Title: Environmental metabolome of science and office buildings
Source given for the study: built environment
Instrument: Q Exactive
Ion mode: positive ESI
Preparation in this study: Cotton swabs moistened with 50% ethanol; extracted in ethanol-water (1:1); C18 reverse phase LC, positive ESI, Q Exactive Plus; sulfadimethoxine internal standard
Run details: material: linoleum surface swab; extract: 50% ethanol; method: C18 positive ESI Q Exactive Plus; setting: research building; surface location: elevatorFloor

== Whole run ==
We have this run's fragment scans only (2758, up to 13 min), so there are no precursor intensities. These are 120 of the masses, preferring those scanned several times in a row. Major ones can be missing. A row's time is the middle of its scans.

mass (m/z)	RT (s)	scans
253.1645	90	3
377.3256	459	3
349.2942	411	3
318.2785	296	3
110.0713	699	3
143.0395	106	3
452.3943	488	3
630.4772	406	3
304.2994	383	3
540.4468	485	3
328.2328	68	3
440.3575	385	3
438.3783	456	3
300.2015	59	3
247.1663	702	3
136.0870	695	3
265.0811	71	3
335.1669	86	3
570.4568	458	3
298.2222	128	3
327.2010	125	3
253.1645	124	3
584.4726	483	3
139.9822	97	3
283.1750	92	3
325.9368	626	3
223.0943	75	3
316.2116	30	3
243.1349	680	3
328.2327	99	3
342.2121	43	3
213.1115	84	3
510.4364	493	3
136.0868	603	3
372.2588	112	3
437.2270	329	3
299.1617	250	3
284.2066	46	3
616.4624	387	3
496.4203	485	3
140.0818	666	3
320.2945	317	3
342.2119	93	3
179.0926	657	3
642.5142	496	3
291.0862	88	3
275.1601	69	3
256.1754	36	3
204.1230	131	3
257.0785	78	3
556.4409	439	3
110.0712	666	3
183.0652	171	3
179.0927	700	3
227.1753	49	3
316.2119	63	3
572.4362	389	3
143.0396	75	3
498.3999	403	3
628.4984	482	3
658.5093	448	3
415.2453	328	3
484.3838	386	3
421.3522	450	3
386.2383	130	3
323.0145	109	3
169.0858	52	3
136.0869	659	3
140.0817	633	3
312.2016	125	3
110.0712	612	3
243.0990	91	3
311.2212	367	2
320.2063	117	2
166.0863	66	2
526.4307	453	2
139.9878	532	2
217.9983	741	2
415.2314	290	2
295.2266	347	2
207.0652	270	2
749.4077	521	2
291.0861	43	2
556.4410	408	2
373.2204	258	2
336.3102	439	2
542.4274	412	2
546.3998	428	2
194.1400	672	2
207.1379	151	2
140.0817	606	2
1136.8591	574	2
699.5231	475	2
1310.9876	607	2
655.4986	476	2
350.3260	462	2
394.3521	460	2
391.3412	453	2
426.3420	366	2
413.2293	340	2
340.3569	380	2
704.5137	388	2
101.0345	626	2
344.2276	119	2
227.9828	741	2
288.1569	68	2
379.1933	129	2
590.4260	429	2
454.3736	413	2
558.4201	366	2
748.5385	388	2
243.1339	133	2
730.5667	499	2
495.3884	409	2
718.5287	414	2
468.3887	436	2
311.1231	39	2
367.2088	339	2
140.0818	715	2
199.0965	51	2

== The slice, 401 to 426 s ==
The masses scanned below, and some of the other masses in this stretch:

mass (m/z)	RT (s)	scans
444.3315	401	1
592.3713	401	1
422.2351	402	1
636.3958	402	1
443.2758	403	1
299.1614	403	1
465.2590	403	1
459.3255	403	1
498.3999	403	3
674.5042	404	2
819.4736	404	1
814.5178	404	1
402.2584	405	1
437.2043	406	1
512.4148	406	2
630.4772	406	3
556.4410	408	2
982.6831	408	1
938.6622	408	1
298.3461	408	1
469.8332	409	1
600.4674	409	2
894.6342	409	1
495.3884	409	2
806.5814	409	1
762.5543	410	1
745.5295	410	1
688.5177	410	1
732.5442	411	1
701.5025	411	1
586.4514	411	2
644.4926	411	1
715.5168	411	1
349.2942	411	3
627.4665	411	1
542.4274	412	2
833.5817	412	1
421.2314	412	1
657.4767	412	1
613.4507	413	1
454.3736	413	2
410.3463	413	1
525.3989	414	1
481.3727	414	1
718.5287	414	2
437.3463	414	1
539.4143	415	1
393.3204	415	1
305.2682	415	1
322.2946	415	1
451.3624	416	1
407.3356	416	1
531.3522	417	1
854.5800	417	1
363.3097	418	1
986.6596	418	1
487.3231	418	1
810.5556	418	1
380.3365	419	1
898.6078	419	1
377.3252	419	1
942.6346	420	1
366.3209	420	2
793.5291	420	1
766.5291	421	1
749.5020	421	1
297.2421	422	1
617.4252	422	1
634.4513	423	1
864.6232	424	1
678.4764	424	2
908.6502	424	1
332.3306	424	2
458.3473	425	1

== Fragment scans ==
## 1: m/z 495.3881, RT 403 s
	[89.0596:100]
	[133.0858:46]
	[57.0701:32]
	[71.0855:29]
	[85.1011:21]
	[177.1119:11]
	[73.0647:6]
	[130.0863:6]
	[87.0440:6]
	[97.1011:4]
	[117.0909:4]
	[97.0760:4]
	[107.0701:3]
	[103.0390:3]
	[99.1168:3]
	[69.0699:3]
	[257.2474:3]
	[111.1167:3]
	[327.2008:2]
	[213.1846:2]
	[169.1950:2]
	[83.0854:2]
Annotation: Composition C26H55O8+; not identified further. Confidence 0.99. Likely class: Organooxygen compounds.
Peaks: 177.1119 C8H17O4+; 97.1011 C7H13+; 89.0596 C4H9O2+; 87.0440 C4H7O2+; 85.1011 C6H13+; 73.0647 C4H9O+; 71.0855 C5H11+; 57.0701 C4H9+

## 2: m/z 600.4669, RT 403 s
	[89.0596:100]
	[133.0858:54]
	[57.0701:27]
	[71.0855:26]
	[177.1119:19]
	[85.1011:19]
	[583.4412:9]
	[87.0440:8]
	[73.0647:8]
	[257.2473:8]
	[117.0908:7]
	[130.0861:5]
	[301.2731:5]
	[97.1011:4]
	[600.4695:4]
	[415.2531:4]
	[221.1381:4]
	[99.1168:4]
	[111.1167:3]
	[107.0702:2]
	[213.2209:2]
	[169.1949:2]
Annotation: Composition C30H66NO10+; not identified further. Confidence 1.00.
Peaks: 600.4695 C30H66NO10+ precursor; 583.4412 C30H63O10+ (loss of NH3); 301.2731 C18H37O3+; 257.2473 C16H33O2+; 177.1119 C8H17O4+; 117.0908 C6H13O2+; 89.0596 C4H9O2+; 87.0440 C4H7O2+; 85.1011 C6H13+; 73.0647 C4H9O+; 71.0855 C5H11+; 57.0701 C4H9+

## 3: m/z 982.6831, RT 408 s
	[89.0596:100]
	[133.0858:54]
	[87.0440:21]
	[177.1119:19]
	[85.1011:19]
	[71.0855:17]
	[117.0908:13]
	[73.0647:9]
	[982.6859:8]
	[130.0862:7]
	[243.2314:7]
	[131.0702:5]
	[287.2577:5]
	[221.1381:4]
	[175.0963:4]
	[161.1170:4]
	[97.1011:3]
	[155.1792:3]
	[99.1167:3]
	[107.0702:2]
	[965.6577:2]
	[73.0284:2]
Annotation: C47H100NO19+; most likely C47H96O19 as [M+NH4]+. No structure assigned. Confidence 0.88.
Ranked candidates for C47H96O19 [M+NH4]+: CCCCCCCCCCCOCCOCCOCCOCCOCCOCCOCCOCCOCCOCCOCCOCCOCCOCCOCCOCCOCCOCCO 0.44; something else 0.56
Peaks: 982.6859 C47H100NO19+ precursor; 287.2577 C17H35O3+; 243.2314 C15H31O2+; 177.1119 C8H17O4+; 131.0702 C6H11O3+; 117.0908 C6H13O2+; 89.0596 C4H9O2+; 87.0440 C4H7O2+; 85.1011 C6H13+; 73.0647 C4H9O+; 71.0855 C5H11+

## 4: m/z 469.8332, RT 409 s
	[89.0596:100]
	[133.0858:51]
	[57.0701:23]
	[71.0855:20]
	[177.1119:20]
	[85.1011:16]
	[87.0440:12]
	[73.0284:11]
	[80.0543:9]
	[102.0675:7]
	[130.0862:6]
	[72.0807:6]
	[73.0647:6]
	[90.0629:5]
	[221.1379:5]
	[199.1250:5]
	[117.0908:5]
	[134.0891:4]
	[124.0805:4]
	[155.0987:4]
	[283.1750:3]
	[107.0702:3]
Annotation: By mass alone: 130.0862 C6H12NO2+, 89.0596 C4H9O2+, 87.0440 C4H7O2+, 85.1011 C6H13+, 73.0647 C4H9O+, 73.0284 C3H5O2+, 72.0807 C4H10N+, 71.0855 C5H11+, 57.0701 C4H9+. Commonly read as 89.0596 (polyethylene glycol unit), though other structures fit.

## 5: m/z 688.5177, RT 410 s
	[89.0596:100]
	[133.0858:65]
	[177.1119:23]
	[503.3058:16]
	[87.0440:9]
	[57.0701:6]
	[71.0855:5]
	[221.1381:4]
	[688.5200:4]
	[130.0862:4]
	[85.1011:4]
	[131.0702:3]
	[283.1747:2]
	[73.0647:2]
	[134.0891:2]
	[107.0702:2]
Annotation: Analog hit: Polidocanol | CCCCCCCCCCCCOCCOCCOCCOCCOCCOCCOCCOCCOCCO | [M+NH4]+ | delta +88.0524 | +C4H8O2. Likely C34H70O12, observed as [M+NH4]+. The scaffold is a hypothesis.
Peaks: 688.5200 C34H74NO12+ precursor; 503.3058 C22H47O12+; 283.1747 C12H27O7+; 221.1381 C10H21O5+; 177.1119 C8H17O4+; 131.0702 C6H11O3+; 107.0702 C4H11O3+; 89.0596 C4H9O2+; 87.0440 C4H7O2+; 85.1011 C6H13+; 73.0647 C4H9O+; 71.0855 C5H11+; 57.0701 C4H9+

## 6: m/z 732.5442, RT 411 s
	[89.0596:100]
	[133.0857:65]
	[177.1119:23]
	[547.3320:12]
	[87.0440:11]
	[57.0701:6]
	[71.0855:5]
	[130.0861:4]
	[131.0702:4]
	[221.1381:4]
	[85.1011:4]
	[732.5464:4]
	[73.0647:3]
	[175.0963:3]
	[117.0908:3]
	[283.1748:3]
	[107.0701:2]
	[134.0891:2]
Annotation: [M+NH4]+ of C36H74O13; a weak lead is CCCCCCCCCCCCOCCOCCOCCOCCOCCOCCOCCOCCOCCOCCOCCOCCO or something close to it. Confidence 0.52. Likely class: Organooxygen compounds.
Peaks: 732.5464 C36H78NO13+ precursor; 547.3320 C24H51O13+; 221.1381 C10H21O5+; 177.1119 C8H17O4+; 131.0702 C6H11O3+; 89.0596 C4H9O2+; 87.0440 C4H7O2+; 71.0855 C5H11+; 57.0701 C4H9+

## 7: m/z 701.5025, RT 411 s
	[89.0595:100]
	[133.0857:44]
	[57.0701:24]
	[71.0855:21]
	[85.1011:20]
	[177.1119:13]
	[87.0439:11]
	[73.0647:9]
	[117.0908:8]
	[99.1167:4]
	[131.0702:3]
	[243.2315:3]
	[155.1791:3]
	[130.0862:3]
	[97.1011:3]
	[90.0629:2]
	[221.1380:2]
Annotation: Composition C35H73O13+; not identified further. Confidence 0.99. Likely class: Organooxygen compounds.
Peaks: 177.1119 C8H17O4+; 117.0908 C6H13O2+; 89.0595 C4H9O2+; 87.0439 C4H7O2+; 85.1011 C6H13+; 73.0647 C4H9O+; 71.0855 C5H11+; 57.0701 C4H9+

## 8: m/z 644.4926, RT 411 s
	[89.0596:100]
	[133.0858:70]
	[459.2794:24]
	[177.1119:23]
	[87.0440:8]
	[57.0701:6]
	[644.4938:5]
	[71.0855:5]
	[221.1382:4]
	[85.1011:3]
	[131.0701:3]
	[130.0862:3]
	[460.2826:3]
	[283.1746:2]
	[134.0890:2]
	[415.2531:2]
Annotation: Level 3: related to the [M+NH4]+ ion of Polidocanol, CCCCCCCCCCCCOCCOCCOCCOCCOCCOCCOCCOCCOCCO, with +C2H4O (+44.0262 Da). Formula C32H66O11, [M+NH4]+. The link is tentative.
Peaks: 644.4938 C32H70NO11+ precursor; 459.2794 C20H43O11+; 415.2531 C18H39O10+; 283.1746 C12H27O7+; 221.1382 C10H21O5+; 177.1119 C8H17O4+; 131.0701 C6H11O3+; 89.0596 C4H9O2+; 87.0440 C4H7O2+; 85.1011 C6H13+; 71.0855 C5H11+; 57.0701 C4H9+

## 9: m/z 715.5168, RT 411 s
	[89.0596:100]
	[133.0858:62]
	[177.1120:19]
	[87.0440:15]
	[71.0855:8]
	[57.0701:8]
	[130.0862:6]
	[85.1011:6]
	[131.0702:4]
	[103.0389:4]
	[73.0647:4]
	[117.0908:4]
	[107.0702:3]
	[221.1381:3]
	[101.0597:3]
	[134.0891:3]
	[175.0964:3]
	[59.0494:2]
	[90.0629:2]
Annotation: Appears at about the same time as scan 6, and together they fit one molecule, C36H74O13, as [M+NH4]+ there and [M+H]+ here. So this ion is probably C36H75O13+.
Peaks: 177.1120 C8H17O4+; 131.0702 C6H11O3+; 103.0389 C4H7O3+; 89.0596 C4H9O2+; 87.0440 C4H7O2+; 85.1011 C6H13+; 71.0855 C5H11+; 57.0701 C4H9+

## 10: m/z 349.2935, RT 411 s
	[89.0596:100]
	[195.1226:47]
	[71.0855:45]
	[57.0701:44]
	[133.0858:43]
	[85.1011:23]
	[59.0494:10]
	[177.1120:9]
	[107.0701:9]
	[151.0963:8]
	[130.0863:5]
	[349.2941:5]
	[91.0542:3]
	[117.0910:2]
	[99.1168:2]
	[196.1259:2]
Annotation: Composition C19H41O5+; not identified further. Confidence 1.00. Likely class: Organooxygen compounds.
Peaks: 349.2941 C19H41O5+ precursor; 195.1226 C8H19O5+; 151.0963 C6H15O4+; 107.0701 C4H11O3+; 85.1011 C6H13+; 71.0855 C5H11+; 59.0494 C3H7O+; 57.0701 C4H9+

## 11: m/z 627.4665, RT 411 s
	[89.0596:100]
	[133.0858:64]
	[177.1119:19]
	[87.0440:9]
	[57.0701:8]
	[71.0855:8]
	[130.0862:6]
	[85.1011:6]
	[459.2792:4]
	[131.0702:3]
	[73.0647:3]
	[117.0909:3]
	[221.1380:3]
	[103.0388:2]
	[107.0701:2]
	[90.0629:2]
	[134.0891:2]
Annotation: Comes out with scan 8, and together they fit one molecule, C32H66O11, as [M+NH4]+ there and [M+H]+ here. [M+H]+ of C32H66O11; a weak lead is CCCCCCCCCCCCOCCOCCOCCOCCOCCOCCOCCOCCOCCOCCO or something close to it. Confidence 0.55. Likely class: Organooxygen compounds.
Peaks: 459.2792 C20H43O11+; 177.1119 C8H17O4+; 89.0596 C4H9O2+; 87.0440 C4H7O2+; 85.1011 C6H13+; 71.0855 C5H11+; 57.0701 C4H9+

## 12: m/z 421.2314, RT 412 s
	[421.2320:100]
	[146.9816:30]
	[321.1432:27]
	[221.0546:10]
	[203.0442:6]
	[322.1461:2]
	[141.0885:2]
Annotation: C18H39NaO7P+; most likely C18H39O7P as [M+Na]+. No structure assigned. Confidence 1.00.
Ranked candidates for C18H39O7P [M+Na]+: Tri(butoxyethyl)phosphate, CCCCOCCOP(=O)(OCCOCCCC)OCCOCCCC 0.17; something else 0.83
Peaks: 421.2320 C18H39NaO7P+ precursor; 321.1432 C12H27NaO6P+; 221.0546 C6H15NaO5P+; 203.0442 C6H13NaO4P+; 146.9816 C2H5NaO4P+; 141.0885 C6H14NaO2+

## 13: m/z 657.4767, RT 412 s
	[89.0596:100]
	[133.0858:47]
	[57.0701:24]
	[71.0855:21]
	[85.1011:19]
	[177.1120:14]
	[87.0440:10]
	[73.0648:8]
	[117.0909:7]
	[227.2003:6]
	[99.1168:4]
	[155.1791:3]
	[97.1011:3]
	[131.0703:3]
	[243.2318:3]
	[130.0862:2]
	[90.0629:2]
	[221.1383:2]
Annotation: [M+H]+ of C33H68O12; a weak lead is CCCCCCCCCCCOCCOCCOCCOCCOCCOCCOCCOCCOCCOCCOCCO or something close to it. Confidence 0.51. Likely class: Organooxygen compounds.
Peaks: 227.2003 C14H27O2+; 177.1120 C8H17O4+; 117.0909 C6H13O2+; 89.0596 C4H9O2+; 87.0440 C4H7O2+; 85.1011 C6H13+; 73.0648 C4H9O+; 71.0855 C5H11+; 57.0701 C4H9+

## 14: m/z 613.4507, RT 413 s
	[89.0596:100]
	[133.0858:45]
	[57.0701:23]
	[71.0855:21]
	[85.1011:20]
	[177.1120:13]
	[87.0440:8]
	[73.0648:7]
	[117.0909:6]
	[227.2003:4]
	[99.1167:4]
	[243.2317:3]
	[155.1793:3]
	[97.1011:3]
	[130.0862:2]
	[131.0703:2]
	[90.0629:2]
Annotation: Composition C31H65O11+; not identified further. Confidence 0.97. Likely class: Organooxygen compounds.
Peaks: 177.1120 C8H17O4+; 117.0909 C6H13O2+; 89.0596 C4H9O2+; 87.0440 C4H7O2+; 85.1011 C6H13+; 73.0648 C4H9O+; 71.0855 C5H11+; 57.0701 C4H9+

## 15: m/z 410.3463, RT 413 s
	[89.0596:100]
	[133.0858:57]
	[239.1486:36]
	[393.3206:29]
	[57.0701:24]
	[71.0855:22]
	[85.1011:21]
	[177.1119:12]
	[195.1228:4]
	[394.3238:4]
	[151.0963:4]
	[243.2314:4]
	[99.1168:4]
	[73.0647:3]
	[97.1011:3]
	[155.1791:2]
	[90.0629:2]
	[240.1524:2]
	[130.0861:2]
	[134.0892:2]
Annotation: [M+NH4]+ of C21H44O6; a weak lead is 2-[2-[2-[2-(2-undecoxyethoxy)ethoxy]ethoxy]ethoxy]ethanol, CCCCCCCCCCCOCCOCCOCCOCCOCCO or something close to it. Confidence 0.65. Likely class: Organooxygen compounds.
Peaks: 393.3206 C21H45O6+ (loss of NH3); 239.1486 C10H23O6+; 195.1228 C8H19O5+; 151.0963 C6H15O4+; 85.1011 C6H13+; 71.0855 C5H11+; 57.0701 C4H9+

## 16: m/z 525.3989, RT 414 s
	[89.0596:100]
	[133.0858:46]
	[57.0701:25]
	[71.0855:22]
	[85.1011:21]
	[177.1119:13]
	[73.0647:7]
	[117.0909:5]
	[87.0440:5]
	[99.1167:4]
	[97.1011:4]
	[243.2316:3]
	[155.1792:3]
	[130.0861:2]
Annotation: Composition C27H57O9+; not identified further. Confidence 0.99. Likely class: Organooxygen compounds.
Peaks: 177.1119 C8H17O4+; 117.0909 C6H13O2+; 89.0596 C4H9O2+; 87.0440 C4H7O2+; 85.1011 C6H13+; 73.0647 C4H9O+; 71.0855 C5H11+; 57.0701 C4H9+

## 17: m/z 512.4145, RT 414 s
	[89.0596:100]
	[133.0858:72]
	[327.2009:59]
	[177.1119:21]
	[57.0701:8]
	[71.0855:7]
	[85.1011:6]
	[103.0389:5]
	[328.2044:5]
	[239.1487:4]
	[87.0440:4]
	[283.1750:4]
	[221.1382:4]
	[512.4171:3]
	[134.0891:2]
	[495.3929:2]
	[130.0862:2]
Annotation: Level 3: related to the [M+NH4]+ ion of Polidocanol, CCCCCCCCCCCCOCCOCCOCCOCCOCCOCCOCCOCCOCCO, with -C4H8O2 (-88.0524 Da). So [M+NH4]+ of C26H54O8. The scaffold is a hypothesis.
Peaks: 512.4171 C26H58NO8+ precursor; 327.2009 C14H31O8+; 283.1750 C12H27O7+; 239.1487 C10H23O6+; 221.1382 C10H21O5+; 177.1119 C8H17O4+; 89.0596 C4H9O2+; 87.0440 C4H7O2+; 85.1011 C6H13+; 71.0855 C5H11+; 57.0701 C4H9+

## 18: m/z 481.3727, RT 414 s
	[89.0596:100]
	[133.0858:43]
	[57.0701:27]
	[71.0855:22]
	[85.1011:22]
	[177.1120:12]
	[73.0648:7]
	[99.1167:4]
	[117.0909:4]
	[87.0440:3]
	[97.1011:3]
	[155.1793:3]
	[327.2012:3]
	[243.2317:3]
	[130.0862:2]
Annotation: Composition C25H53O8+; not identified further. Confidence 0.98. Likely class: Organooxygen compounds.
Peaks: 177.1120 C8H17O4+; 89.0596 C4H9O2+; 85.1011 C6H13+; 73.0648 C4H9O+; 71.0855 C5H11+; 57.0701 C4H9+

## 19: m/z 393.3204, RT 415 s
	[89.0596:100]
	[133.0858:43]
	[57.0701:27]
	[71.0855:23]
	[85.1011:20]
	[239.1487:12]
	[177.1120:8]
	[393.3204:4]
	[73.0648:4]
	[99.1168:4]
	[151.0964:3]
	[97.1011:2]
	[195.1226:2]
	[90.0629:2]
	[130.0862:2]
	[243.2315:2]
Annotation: Comes out with scan 15, and the two masses fit one molecule, C21H44O6, as [M+NH4]+ there and [M+H]+ here. The ion is then C21H45O6+.
Peaks: 393.3204 C21H45O6+ precursor; 239.1487 C10H23O6+; 85.1011 C6H13+; 73.0648 C4H9O+; 71.0855 C5H11+; 57.0701 C4H9+

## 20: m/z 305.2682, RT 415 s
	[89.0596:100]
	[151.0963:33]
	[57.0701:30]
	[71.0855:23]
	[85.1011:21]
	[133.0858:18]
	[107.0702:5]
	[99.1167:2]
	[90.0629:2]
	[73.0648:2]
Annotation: Composition C17H37O4+; not identified further. Confidence 1.00. Likely class: Organooxygen compounds.
Peaks: 151.0963 C6H15O4+; 107.0702 C4H11O3+; 85.1011 C6H13+; 71.0855 C5H11+; 57.0701 C4H9+

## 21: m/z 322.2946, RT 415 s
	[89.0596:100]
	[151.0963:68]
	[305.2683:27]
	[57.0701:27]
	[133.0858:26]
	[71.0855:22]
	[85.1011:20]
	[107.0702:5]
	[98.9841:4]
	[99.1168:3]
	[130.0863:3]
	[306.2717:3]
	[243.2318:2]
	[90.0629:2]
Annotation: [M+NH4]+ of C17H36O4; probably 2-[2-(2-undecoxyethoxy)ethoxy]ethanol, CCCCCCCCCCCOCCOCCOCCO or a near isomer. Confidence 0.72. Likely class: Organooxygen compounds.
Peaks: 305.2683 C17H37O4+ (loss of NH3); 151.0963 C6H15O4+; 107.0702 C4H11O3+; 85.1011 C6H13+; 71.0855 C5H11+; 57.0701 C4H9+

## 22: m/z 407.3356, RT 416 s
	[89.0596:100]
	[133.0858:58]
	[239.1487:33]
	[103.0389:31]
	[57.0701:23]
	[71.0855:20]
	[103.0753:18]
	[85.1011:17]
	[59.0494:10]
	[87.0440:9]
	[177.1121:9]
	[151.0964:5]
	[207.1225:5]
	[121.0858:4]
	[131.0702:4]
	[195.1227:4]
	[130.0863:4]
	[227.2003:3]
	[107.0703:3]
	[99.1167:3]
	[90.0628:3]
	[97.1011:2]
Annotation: Formula C22H46O6, ion [M+H]+. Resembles Laureth-5 (O(CCOCCCCCCCCCCCC)CCOCCOCCOCCO) but not peak for peak; possibly an isomer. Chain, branch and double-bond positions are not determined. Belongs to Organic oxygen compounds > Organooxygen compounds.
Peaks: 239.1487 C10H23O6+; 195.1227 C8H19O5+; 151.0964 C6H15O4+; 99.1167 C7H15+; 97.1011 C7H13+; 87.0440 C4H7O2+; 85.1011 C6H13+; 71.0855 C5H11+; 57.0701 C4H9+

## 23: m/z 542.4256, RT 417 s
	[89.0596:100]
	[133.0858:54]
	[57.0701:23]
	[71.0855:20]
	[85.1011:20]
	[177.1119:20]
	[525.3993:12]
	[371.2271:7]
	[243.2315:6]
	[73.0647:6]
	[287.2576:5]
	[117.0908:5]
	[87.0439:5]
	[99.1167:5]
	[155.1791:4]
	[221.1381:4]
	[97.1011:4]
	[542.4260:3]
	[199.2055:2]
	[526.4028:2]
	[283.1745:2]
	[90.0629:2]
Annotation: [M+NH4]+ of C27H56O9; a weak lead is CCCCCCCCCCCOCCOCCOCCOCCOCCOCCOCCOCCO or something close to it. Confidence 0.60. Likely class: Organooxygen compounds.
Peaks: 542.4260 C27H60NO9+ precursor; 525.3993 C27H57O9+ (loss of NH3); 371.2271 C16H35O9+; 287.2576 C17H35O3+; 243.2315 C15H31O2+; 177.1119 C8H17O4+; 155.1791 C11H23+; 117.0908 C6H13O2+; 99.1167 C7H15+; 89.0596 C4H9O2+; 87.0439 C4H7O2+; 85.1011 C6H13+; 73.0647 C4H9O+; 71.0855 C5H11+; 57.0701 C4H9+

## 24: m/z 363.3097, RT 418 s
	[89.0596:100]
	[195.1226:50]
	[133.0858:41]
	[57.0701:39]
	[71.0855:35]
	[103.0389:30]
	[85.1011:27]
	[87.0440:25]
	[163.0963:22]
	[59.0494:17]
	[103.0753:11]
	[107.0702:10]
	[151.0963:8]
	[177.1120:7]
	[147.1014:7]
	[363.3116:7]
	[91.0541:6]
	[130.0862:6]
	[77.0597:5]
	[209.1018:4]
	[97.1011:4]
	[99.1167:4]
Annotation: Formula C20H42O5, ion [M+H]+. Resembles 3,6,9,12-Tetraoxatetracosan-1-ol (C(COCCOCCCCCCCCCCCC)OCCOCCO) but not peak for peak; possibly an isomer. Chain, branch and double-bond positions are not determined.
Peaks: 363.3116 C20H43O5+ precursor; 195.1226 C8H19O5+; 151.0963 C6H15O4+; 107.0702 C4H11O3+; 99.1167 C7H15+; 97.1011 C7H13+; 87.0440 C4H7O2+; 85.1011 C6H13+; 71.0855 C5H11+; 57.0701 C4H9+

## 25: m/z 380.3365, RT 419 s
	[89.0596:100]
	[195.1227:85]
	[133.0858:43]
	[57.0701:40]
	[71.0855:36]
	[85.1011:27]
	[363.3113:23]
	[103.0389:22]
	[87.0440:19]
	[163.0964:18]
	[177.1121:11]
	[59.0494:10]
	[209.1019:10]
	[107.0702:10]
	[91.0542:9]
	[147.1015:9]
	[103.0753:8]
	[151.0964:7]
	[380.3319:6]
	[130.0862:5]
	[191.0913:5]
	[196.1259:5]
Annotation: Elutes with scan 24, and the two masses fit one molecule, C20H42O5, as [M+H]+ there and [M+NH4]+ here. [M+NH4]+ of C20H42O5; probably 3,6,9,12-Tetraoxatetracosan-1-ol, CCCCCCCCCCCCOCCOCCOCCOCCO or a near isomer. Confidence 0.75. Likely class: Organooxygen compounds.
Peaks: 363.3113 C20H43O5+ (loss of NH3); 195.1227 C8H19O5+; 163.0964 C7H15O4+; 151.0964 C6H15O4+; 147.1015 C7H15O3+; 107.0702 C4H11O3+; 103.0753 C5H11O2+; 103.0389 C4H7O3+; 91.0542 C7H7+; 87.0440 C4H7O2+; 85.1011 C6H13+; 71.0855 C5H11+; 59.0494 C3H7O+; 57.0701 C4H9+

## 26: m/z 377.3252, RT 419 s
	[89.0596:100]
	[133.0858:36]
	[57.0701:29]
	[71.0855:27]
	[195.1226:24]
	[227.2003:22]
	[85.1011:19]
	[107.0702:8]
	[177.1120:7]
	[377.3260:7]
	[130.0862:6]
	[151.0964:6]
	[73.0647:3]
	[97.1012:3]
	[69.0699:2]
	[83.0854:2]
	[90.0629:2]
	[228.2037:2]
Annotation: Composition C21H45O5+; not identified further. Confidence 1.00. Likely class: Organooxygen compounds.
Peaks: 377.3260 C21H45O5+ precursor; 195.1226 C8H19O5+; 151.0964 C6H15O4+; 107.0702 C4H11O3+; 85.1011 C6H13+; 71.0855 C5H11+; 57.0701 C4H9+

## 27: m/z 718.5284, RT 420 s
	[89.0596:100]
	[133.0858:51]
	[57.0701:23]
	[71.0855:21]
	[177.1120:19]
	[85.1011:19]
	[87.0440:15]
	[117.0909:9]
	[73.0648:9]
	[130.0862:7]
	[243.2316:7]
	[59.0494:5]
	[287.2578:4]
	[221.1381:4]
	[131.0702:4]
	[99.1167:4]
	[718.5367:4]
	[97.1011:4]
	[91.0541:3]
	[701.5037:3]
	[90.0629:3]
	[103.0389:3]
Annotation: C35H76NO13+; most likely C35H72O13 as [M+NH4]+. No structure assigned. Confidence 0.99. Likely class: Organooxygen compounds.
Ranked candidates for C35H72O13 [M+NH4]+: CCCCCCCCCCCOCCOCCOCCOCCOCCOCCOCCOCCOCCOCCOCCOCCO 0.48; something else 0.52
Peaks: 718.5367 C35H76NO13+ precursor; 287.2578 C17H35O3+; 243.2316 C15H31O2+; 177.1120 C8H17O4+; 117.0909 C6H13O2+; 89.0596 C4H9O2+; 87.0440 C4H7O2+; 85.1011 C6H13+; 73.0648 C4H9O+; 71.0855 C5H11+; 59.0494 C3H7O+; 57.0701 C4H9+

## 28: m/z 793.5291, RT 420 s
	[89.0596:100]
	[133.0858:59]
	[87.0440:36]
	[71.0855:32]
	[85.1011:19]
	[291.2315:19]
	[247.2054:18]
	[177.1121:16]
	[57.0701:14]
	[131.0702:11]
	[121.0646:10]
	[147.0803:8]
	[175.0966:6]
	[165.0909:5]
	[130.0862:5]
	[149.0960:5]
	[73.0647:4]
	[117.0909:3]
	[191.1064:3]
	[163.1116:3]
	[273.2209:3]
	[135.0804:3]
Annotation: [M+H]+ of C41H76O14; a weak lead is CCCCCCCCCc1ccc(OCCOCCOCCOCCOCCOCCOCCOCCOCCOCCOCCOCCOCCO)cc1 or something close to it. Confidence 0.52. Likely class: Phenol ethers.
Ranked candidates for C41H76O14 [M+H]+: CCCCCCCCCc1ccc(OCCOCCOCCOCCOCCOCCOCCOCCOCCOCCOCCOCCOCCO)cc1 0.31; CCC(C)CCC(CC)c1ccc(OCCOCCOCCOCCOCCOCCOCCOCCOCCOCCOCCOCCOCCO)cc1 0.05; CCCCCCC(C)(C)c1ccc(OCCOCCOCCOCCOCCOCCOCCOCCOCCOCCOCCOCCOCCO)cc1 0.03; something else 0.61
Peaks: 291.2315 C19H31O2+; 247.2054 C17H27O+; 177.1121 C8H17O4+; 175.0966 C8H15O4+; 165.0909 C10H13O2+; 149.0960 C10H13O+; 147.0803 C10H11O+; 131.0702 C6H11O3+; 121.0646 C8H9O+; 89.0596 C4H9O2+; 87.0440 C4H7O2+; 85.1011 C6H13+; 71.0855 C5H11+; 57.0701 C4H9+

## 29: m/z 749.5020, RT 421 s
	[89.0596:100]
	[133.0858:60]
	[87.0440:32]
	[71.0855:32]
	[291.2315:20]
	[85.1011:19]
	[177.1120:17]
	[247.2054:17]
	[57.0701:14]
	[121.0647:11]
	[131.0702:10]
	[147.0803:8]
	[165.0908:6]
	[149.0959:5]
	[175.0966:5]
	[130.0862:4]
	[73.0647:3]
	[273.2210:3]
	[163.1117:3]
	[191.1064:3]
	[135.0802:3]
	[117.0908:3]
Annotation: [M+H]+ of C39H72O13; a weak lead is CCCCCCCCCc1ccc(OCCOCCOCCOCCOCCOCCOCCOCCOCCOCCOCCOCCO)cc1 or something close to it. Confidence 0.52.
Ranked candidates for C39H72O13 [M+H]+: CCCCCCCCCc1ccc(OCCOCCOCCOCCOCCOCCOCCOCCOCCOCCOCCOCCO)cc1 0.38; something else 0.62
Peaks: 291.2315 C19H31O2+; 247.2054 C17H27O+; 177.1120 C8H17O4+; 175.0966 C8H15O4+; 165.0908 C10H13O2+; 149.0959 C10H13O+; 147.0803 C10H11O+; 131.0702 C6H11O3+; 121.0647 C8H9O+; 89.0596 C4H9O2+; 87.0440 C4H7O2+; 85.1011 C6H13+; 71.0855 C5H11+; 57.0701 C4H9+

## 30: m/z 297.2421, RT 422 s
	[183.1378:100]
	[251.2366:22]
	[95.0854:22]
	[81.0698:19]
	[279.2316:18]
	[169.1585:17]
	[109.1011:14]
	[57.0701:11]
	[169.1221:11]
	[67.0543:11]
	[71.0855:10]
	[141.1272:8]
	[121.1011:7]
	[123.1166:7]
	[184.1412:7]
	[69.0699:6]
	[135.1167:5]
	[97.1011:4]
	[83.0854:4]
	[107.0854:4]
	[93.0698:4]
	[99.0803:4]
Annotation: Composition C18H33O3+; not identified further. Confidence 0.99.
Peaks: 279.2316 C18H31O2+ (loss of H2O); 251.2366 C17H31O+ (loss of CH2O2); 183.1378 C11H19O2+; 169.1585 C11H21O+; 169.1221 C10H17O2+; 141.1272 C9H17O+; 135.1167 C10H15+; 123.1166 C9H15+; 121.1011 C9H13+; 109.1011 C8H13+; 107.0854 C8H11+; 97.1011 C7H13+; 95.0854 C7H11+; 83.0854 C6H11+; 81.0698 C6H9+; 71.0855 C5H11+; 69.0699 C5H9+; 67.0543 C5H7+; 57.0701 C4H9+

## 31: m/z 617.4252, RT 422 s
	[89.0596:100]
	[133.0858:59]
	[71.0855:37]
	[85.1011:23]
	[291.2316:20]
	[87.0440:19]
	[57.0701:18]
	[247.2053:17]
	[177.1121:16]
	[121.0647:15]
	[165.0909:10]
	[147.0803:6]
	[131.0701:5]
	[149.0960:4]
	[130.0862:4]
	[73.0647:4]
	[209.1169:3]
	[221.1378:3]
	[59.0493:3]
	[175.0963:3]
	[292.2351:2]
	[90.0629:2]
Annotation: Likely Nonoxynol-9, CCCCCCCCCc1ccc(OCCOCCOCCOCCOCCOCCOCCOCCOCCO)cc1 (C33H60O10, [M+H]+). Confidence 0.75. Likely class: Phenol ethers.
Ranked candidates for C33H60O10 [M+H]+: Nonoxynol-9, CCCCCCCCCc1ccc(OCCOCCOCCOCCOCCOCCOCCOCCOCCO)cc1 0.75; CCC(C)CC(C)(CC)c1ccc(OCCOCCOCCOCCOCCOCCOCCOCCOCCO)cc1 0.04; something else 0.21
Peaks: 291.2316 C19H31O2+; 247.2053 C17H27O+; 177.1121 C8H17O4+; 165.0909 C10H13O2+; 147.0803 C10H11O+; 131.0701 C6H11O3+; 121.0647 C8H9O+; 89.0596 C4H9O2+; 87.0440 C4H7O2+; 85.1011 C6H13+; 71.0855 C5H11+; 57.0701 C4H9+

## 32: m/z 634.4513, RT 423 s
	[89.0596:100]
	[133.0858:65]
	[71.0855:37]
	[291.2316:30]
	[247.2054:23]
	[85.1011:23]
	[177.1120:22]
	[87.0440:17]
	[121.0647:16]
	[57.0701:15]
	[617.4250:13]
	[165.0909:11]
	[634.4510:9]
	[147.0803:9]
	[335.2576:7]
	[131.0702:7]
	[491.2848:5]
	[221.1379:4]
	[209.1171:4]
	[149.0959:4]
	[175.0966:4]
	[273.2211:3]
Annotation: Comes out with scan 31, and together they fit one molecule, C33H60O10, as [M+H]+ there and [M+NH4]+ here. C33H60O10, seen as [M+NH4]+. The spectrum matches Nonoxynol-9, CCCCCCCCCc1ccc(OCCOCCOCCOCCOCCOCCOCCOCCOCCO)cc1 (MSI level 2).
Peaks: 634.4510 C33H64NO10+ precursor; 617.4250 C33H61O10+ (loss of NH3); 491.2848 C24H43O10+; 335.2576 C21H35O3+; 291.2316 C19H31O2+; 273.2211 C19H29O+; 247.2054 C17H27O+; 221.1379 C10H21O5+; 209.1171 C12H17O3+; 177.1120 C8H17O4+; 175.0966 C8H15O4+; 165.0909 C10H13O2+; 149.0959 C10H13O+; 147.0803 C10H11O+; 131.0702 C6H11O3+; 121.0647 C8H9O+; 89.0596 C4H9O2+; 87.0440 C4H7O2+; 85.1011 C6H13+; 71.0855 C5H11+; 57.0701 C4H9+

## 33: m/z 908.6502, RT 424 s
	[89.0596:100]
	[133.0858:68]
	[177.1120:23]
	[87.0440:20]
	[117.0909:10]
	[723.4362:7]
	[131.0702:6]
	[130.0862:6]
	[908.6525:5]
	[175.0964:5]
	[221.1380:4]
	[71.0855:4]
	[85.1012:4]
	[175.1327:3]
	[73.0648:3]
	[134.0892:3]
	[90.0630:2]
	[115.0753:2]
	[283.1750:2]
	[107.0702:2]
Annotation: C44H94NO17+; most likely C44H90O17 as [M+NH4]+. No structure assigned. Confidence 0.94. Likely class: Organooxygen compounds.
Peaks: 908.6525 C44H94NO17+ precursor; 723.4362 C32H67O17+; 221.1380 C10H21O5+; 177.1120 C8H17O4+; 175.0964 C8H15O4+; 131.0702 C6H11O3+; 117.0909 C6H13O2+; 89.0596 C4H9O2+; 87.0440 C4H7O2+

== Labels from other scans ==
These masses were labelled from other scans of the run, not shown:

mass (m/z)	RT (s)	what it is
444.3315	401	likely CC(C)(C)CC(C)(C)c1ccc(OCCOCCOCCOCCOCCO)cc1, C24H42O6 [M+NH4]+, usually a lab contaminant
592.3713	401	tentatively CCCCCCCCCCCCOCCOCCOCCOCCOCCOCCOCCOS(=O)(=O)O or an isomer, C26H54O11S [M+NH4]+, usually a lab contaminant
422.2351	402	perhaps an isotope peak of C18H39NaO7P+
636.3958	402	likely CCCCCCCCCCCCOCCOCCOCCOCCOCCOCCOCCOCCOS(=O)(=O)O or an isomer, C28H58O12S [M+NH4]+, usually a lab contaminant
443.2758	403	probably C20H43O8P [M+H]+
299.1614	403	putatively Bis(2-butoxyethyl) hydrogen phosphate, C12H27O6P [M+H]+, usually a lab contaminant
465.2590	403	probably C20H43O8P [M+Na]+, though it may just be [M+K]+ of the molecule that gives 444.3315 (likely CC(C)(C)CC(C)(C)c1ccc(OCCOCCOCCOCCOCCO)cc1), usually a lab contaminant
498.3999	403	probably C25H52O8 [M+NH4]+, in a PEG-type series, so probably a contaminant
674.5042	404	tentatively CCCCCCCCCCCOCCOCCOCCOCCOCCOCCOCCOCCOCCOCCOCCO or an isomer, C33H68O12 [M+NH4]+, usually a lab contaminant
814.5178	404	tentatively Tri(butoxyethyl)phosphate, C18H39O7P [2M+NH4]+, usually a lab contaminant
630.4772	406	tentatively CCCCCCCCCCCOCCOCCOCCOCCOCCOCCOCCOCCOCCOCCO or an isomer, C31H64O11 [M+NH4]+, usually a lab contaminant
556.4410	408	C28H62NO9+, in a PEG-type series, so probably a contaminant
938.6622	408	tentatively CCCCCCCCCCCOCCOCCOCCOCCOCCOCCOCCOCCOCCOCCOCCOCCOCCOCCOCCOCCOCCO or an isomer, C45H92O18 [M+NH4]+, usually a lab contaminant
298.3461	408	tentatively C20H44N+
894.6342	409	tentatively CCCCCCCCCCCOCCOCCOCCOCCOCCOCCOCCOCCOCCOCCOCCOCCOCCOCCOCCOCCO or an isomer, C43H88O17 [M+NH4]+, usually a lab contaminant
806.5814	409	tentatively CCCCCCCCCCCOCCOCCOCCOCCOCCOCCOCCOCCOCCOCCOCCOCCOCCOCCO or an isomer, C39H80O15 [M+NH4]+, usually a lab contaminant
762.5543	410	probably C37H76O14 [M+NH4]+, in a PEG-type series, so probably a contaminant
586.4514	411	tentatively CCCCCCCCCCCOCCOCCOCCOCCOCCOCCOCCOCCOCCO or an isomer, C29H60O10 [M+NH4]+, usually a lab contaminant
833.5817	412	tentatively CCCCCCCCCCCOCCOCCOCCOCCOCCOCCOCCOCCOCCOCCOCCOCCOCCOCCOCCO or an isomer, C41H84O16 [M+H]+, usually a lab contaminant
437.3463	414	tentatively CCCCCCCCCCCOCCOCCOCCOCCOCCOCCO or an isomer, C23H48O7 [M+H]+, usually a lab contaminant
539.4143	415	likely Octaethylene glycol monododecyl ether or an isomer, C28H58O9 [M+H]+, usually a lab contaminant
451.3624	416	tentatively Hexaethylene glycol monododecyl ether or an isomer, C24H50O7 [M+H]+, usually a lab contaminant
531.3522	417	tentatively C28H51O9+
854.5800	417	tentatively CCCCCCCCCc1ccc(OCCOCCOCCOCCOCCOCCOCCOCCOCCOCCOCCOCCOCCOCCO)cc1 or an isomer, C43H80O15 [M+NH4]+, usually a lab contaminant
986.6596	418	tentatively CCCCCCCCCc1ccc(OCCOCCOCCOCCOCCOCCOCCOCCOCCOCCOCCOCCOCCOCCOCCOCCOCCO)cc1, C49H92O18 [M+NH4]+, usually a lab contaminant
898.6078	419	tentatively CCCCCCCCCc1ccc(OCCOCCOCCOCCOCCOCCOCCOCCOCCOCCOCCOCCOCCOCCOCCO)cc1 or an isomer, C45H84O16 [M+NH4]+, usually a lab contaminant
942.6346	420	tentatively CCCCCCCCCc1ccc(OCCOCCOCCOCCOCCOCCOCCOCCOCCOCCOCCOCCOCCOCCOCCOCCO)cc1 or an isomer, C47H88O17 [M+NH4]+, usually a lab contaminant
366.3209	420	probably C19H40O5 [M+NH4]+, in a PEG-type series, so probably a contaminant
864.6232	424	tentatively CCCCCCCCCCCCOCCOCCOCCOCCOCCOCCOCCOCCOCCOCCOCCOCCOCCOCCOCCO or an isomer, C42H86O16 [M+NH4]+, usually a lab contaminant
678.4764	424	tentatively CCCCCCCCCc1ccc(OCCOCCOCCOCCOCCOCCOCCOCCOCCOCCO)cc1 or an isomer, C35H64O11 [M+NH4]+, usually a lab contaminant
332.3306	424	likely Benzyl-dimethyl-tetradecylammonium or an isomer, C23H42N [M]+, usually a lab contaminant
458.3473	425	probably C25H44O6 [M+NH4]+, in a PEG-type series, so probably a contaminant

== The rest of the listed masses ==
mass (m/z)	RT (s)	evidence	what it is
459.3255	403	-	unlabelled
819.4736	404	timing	probably [2M+Na]+ of the molecule that gives 814.5178 (tentatively Tri(butoxyethyl)phosphate), usually a lab contaminant
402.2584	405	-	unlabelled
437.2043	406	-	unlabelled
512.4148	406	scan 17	probably C26H54O8 [M+NH4]+, in a PEG-type series, so probably a contaminant
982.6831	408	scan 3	probably C47H96O19 [M+NH4]+
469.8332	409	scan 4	unlabelled
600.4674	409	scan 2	C30H66NO10+, in a PEG-type series, so probably a contaminant
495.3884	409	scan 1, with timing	probably [M+H]+ of the molecule that gives 512.4148 (C26H54O8), in a PEG-type series, so probably a contaminant
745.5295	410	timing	probably [M+H]+ of the molecule that gives 762.5543 (C37H76O14), in a PEG-type series, so probably a contaminant
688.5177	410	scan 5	probably C34H70O12 [M+NH4]+
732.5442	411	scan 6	tentatively CCCCCCCCCCCCOCCOCCOCCOCCOCCOCCOCCOCCOCCOCCOCCOCCO or an isomer, C36H74O13 [M+NH4]+, usually a lab contaminant
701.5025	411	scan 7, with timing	probably [M+H]+ of the molecule that gives 718.5287 (C35H72O13), in a PEG-type series, so probably a contaminant
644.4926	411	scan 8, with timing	probably [M+NH4]+ of the molecule that gives 627.4665 (tentatively CCCCCCCCCCCCOCCOCCOCCOCCOCCOCCOCCOCCOCCOCCO or an isomer), usually a lab contaminant
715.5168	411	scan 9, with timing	probably [M+H]+ of the molecule that gives 732.5442 (C36H74O13), usually a lab contaminant
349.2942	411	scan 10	C19H41O5+, in a PEG-type series, so probably a contaminant
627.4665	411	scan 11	tentatively CCCCCCCCCCCCOCCOCCOCCOCCOCCOCCOCCOCCOCCOCCO or an isomer, C32H66O11 [M+H]+, usually a lab contaminant
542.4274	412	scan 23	tentatively CCCCCCCCCCCOCCOCCOCCOCCOCCOCCOCCOCCO or an isomer, C27H56O9 [M+NH4]+, usually a lab contaminant
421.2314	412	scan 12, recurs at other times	probably C18H39O7P [M+Na]+ (perhaps background, or a peak's tail)
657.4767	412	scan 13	tentatively CCCCCCCCCCCOCCOCCOCCOCCOCCOCCOCCOCCOCCOCCOCCO or an isomer, C33H68O12 [M+H]+, usually a lab contaminant
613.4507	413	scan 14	C31H65O11+
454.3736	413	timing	probably [M+NH4]+ of the molecule that gives 437.3463 (tentatively CCCCCCCCCCCOCCOCCOCCOCCOCCOCCO or an isomer), usually a lab contaminant
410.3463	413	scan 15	tentatively 2-[2-[2-[2-(2-undecoxyethoxy)ethoxy]ethoxy]ethoxy]ethanol or an isomer, C21H44O6 [M+NH4]+, usually a lab contaminant
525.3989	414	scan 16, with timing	probably [M+H]+ of the molecule that gives 542.4274 (tentatively CCCCCCCCCCCOCCOCCOCCOCCOCCOCCOCCOCCO or an isomer), usually a lab contaminant
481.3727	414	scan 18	C25H53O8+, in a PEG-type series, so probably a contaminant
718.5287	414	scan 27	probably C35H72O13 [M+NH4]+, in a PEG-type series, so probably a contaminant
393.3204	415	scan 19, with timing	probably [M+H]+ of the molecule that gives 410.3463 (C21H44O6), usually a lab contaminant
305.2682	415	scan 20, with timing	probably [M+H]+ of the molecule that gives 322.2946 (likely 2-[2-(2-undecoxyethoxy)ethoxy]ethanol or an isomer), usually a lab contaminant
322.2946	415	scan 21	likely 2-[2-(2-undecoxyethoxy)ethoxy]ethanol or an isomer, C17H36O4 [M+NH4]+, usually a lab contaminant
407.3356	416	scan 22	tentatively Laureth-5 or an isomer, C22H46O6 [M+H]+, usually a lab contaminant
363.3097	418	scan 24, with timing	probably [M+H]+ of the molecule that gives 380.3365 (likely 3,6,9,12-Tetraoxatetracosan-1-ol or an isomer), usually a lab contaminant
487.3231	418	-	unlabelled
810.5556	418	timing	probably [M+NH4]+ of the molecule that gives 793.5291 (C41H76O14), usually a lab contaminant
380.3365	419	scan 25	likely 3,6,9,12-Tetraoxatetracosan-1-ol or an isomer, C20H42O5 [M+NH4]+, usually a lab contaminant
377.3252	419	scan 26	C21H45O5+
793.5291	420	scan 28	tentatively CCCCCCCCCc1ccc(OCCOCCOCCOCCOCCOCCOCCOCCOCCOCCOCCOCCOCCO)cc1 or an isomer, C41H76O14 [M+H]+, usually a lab contaminant
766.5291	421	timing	probably [M+NH4]+ of the molecule that gives 749.5020 (C39H72O13), usually a lab contaminant
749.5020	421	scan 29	tentatively CCCCCCCCCc1ccc(OCCOCCOCCOCCOCCOCCOCCOCCOCCOCCOCCOCCO)cc1 or an isomer, C39H72O13 [M+H]+, usually a lab contaminant
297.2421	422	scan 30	C18H33O3+
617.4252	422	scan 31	likely Nonoxynol-9, C33H60O10 [M+H]+, usually a lab contaminant
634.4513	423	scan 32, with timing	probably [M+NH4]+ of the molecule that gives 617.4252 (likely Nonoxynol-9), usually a lab contaminant
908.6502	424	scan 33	probably C44H90O17 [M+NH4]+, in a PEG-type series, so probably a contaminant

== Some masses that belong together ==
- At 404 s, 2 masses probably come from one molecule, tentatively Tri(butoxyethyl)phosphate (C18H39O7P), usually a lab contaminant: 814.5178 [2M+NH4]+ and 819.4736 [2M+Na]+.
- At 406 s, 2 masses probably come from one molecule, C26H54O8, in a PEG-type series, so probably a contaminant: 512.4148 [M+NH4]+ and 495.3884 [M+H]+.
- At 410 s, 2 masses probably come from one molecule, C37H76O14, in a PEG-type series, so probably a contaminant: 762.5543 [M+NH4]+ and 745.5295 [M+H]+.
- At 411 s, 2 masses probably come from one molecule, tentatively CCCCCCCCCCCCOCCOCCOCCOCCOCCOCCOCCOCCOCCOCCOCCOCCO or an isomer (C36H74O13), usually a lab contaminant: 732.5442 [M+NH4]+ and 715.5168 [M+H]+.
- At 411 s, 2 masses probably come from one molecule, tentatively CCCCCCCCCCCCOCCOCCOCCOCCOCCOCCOCCOCCOCCOCCO or an isomer (C32H66O11), usually a lab contaminant: 627.4665 [M+H]+ and 644.4926 [M+NH4]+.
- At 412 s, 2 masses probably come from one molecule, tentatively CCCCCCCCCCCOCCOCCOCCOCCOCCOCCOCCOCCO or an isomer (C27H56O9), usually a lab contaminant: 542.4274 [M+NH4]+ and 525.3989 [M+H]+.
- At 413 s, 2 masses probably come from one molecule, tentatively 2-[2-[2-[2-(2-undecoxyethoxy)ethoxy]ethoxy]ethoxy]ethanol or an isomer (C21H44O6), usually a lab contaminant: 410.3463 [M+NH4]+ and 393.3204 [M+H]+.
- At 414 s, 2 masses probably come from one molecule, C35H72O13, in a PEG-type series, so probably a contaminant: 718.5287 [M+NH4]+ and 701.5025 [M+H]+.
- At 414 s, 2 masses probably come from one molecule, tentatively CCCCCCCCCCCOCCOCCOCCOCCOCCOCCO or an isomer (C23H48O7), usually a lab contaminant: 437.3463 [M+H]+ and 454.3736 [M+NH4]+.
- At 415 s, 2 masses probably come from one molecule, likely 2-[2-(2-undecoxyethoxy)ethoxy]ethanol or an isomer (C17H36O4), usually a lab contaminant: 322.2946 [M+NH4]+ and 305.2682 [M+H]+.
- At 419 s, 2 masses probably come from one molecule, likely 3,6,9,12-Tetraoxatetracosan-1-ol or an isomer (C20H42O5), usually a lab contaminant: 380.3365 [M+NH4]+ and 363.3097 [M+H]+.
- At 420 s, 2 masses probably come from one molecule, tentatively CCCCCCCCCc1ccc(OCCOCCOCCOCCOCCOCCOCCOCCOCCOCCOCCOCCOCCO)cc1 or an isomer (C41H76O14), usually a lab contaminant: 793.5291 [M+H]+ and 810.5556 [M+NH4]+.
- At 421 s, 2 masses probably come from one molecule, tentatively CCCCCCCCCc1ccc(OCCOCCOCCOCCOCCOCCOCCOCCOCCOCCOCCOCCO)cc1 or an isomer (C39H72O13), usually a lab contaminant: 749.5020 [M+H]+ and 766.5291 [M+NH4]+.
- At 422 s, 2 masses probably come from one molecule, likely Nonoxynol-9 (C33H60O10), usually a lab contaminant: 617.4252 [M+H]+ and 634.4513 [M+NH4]+.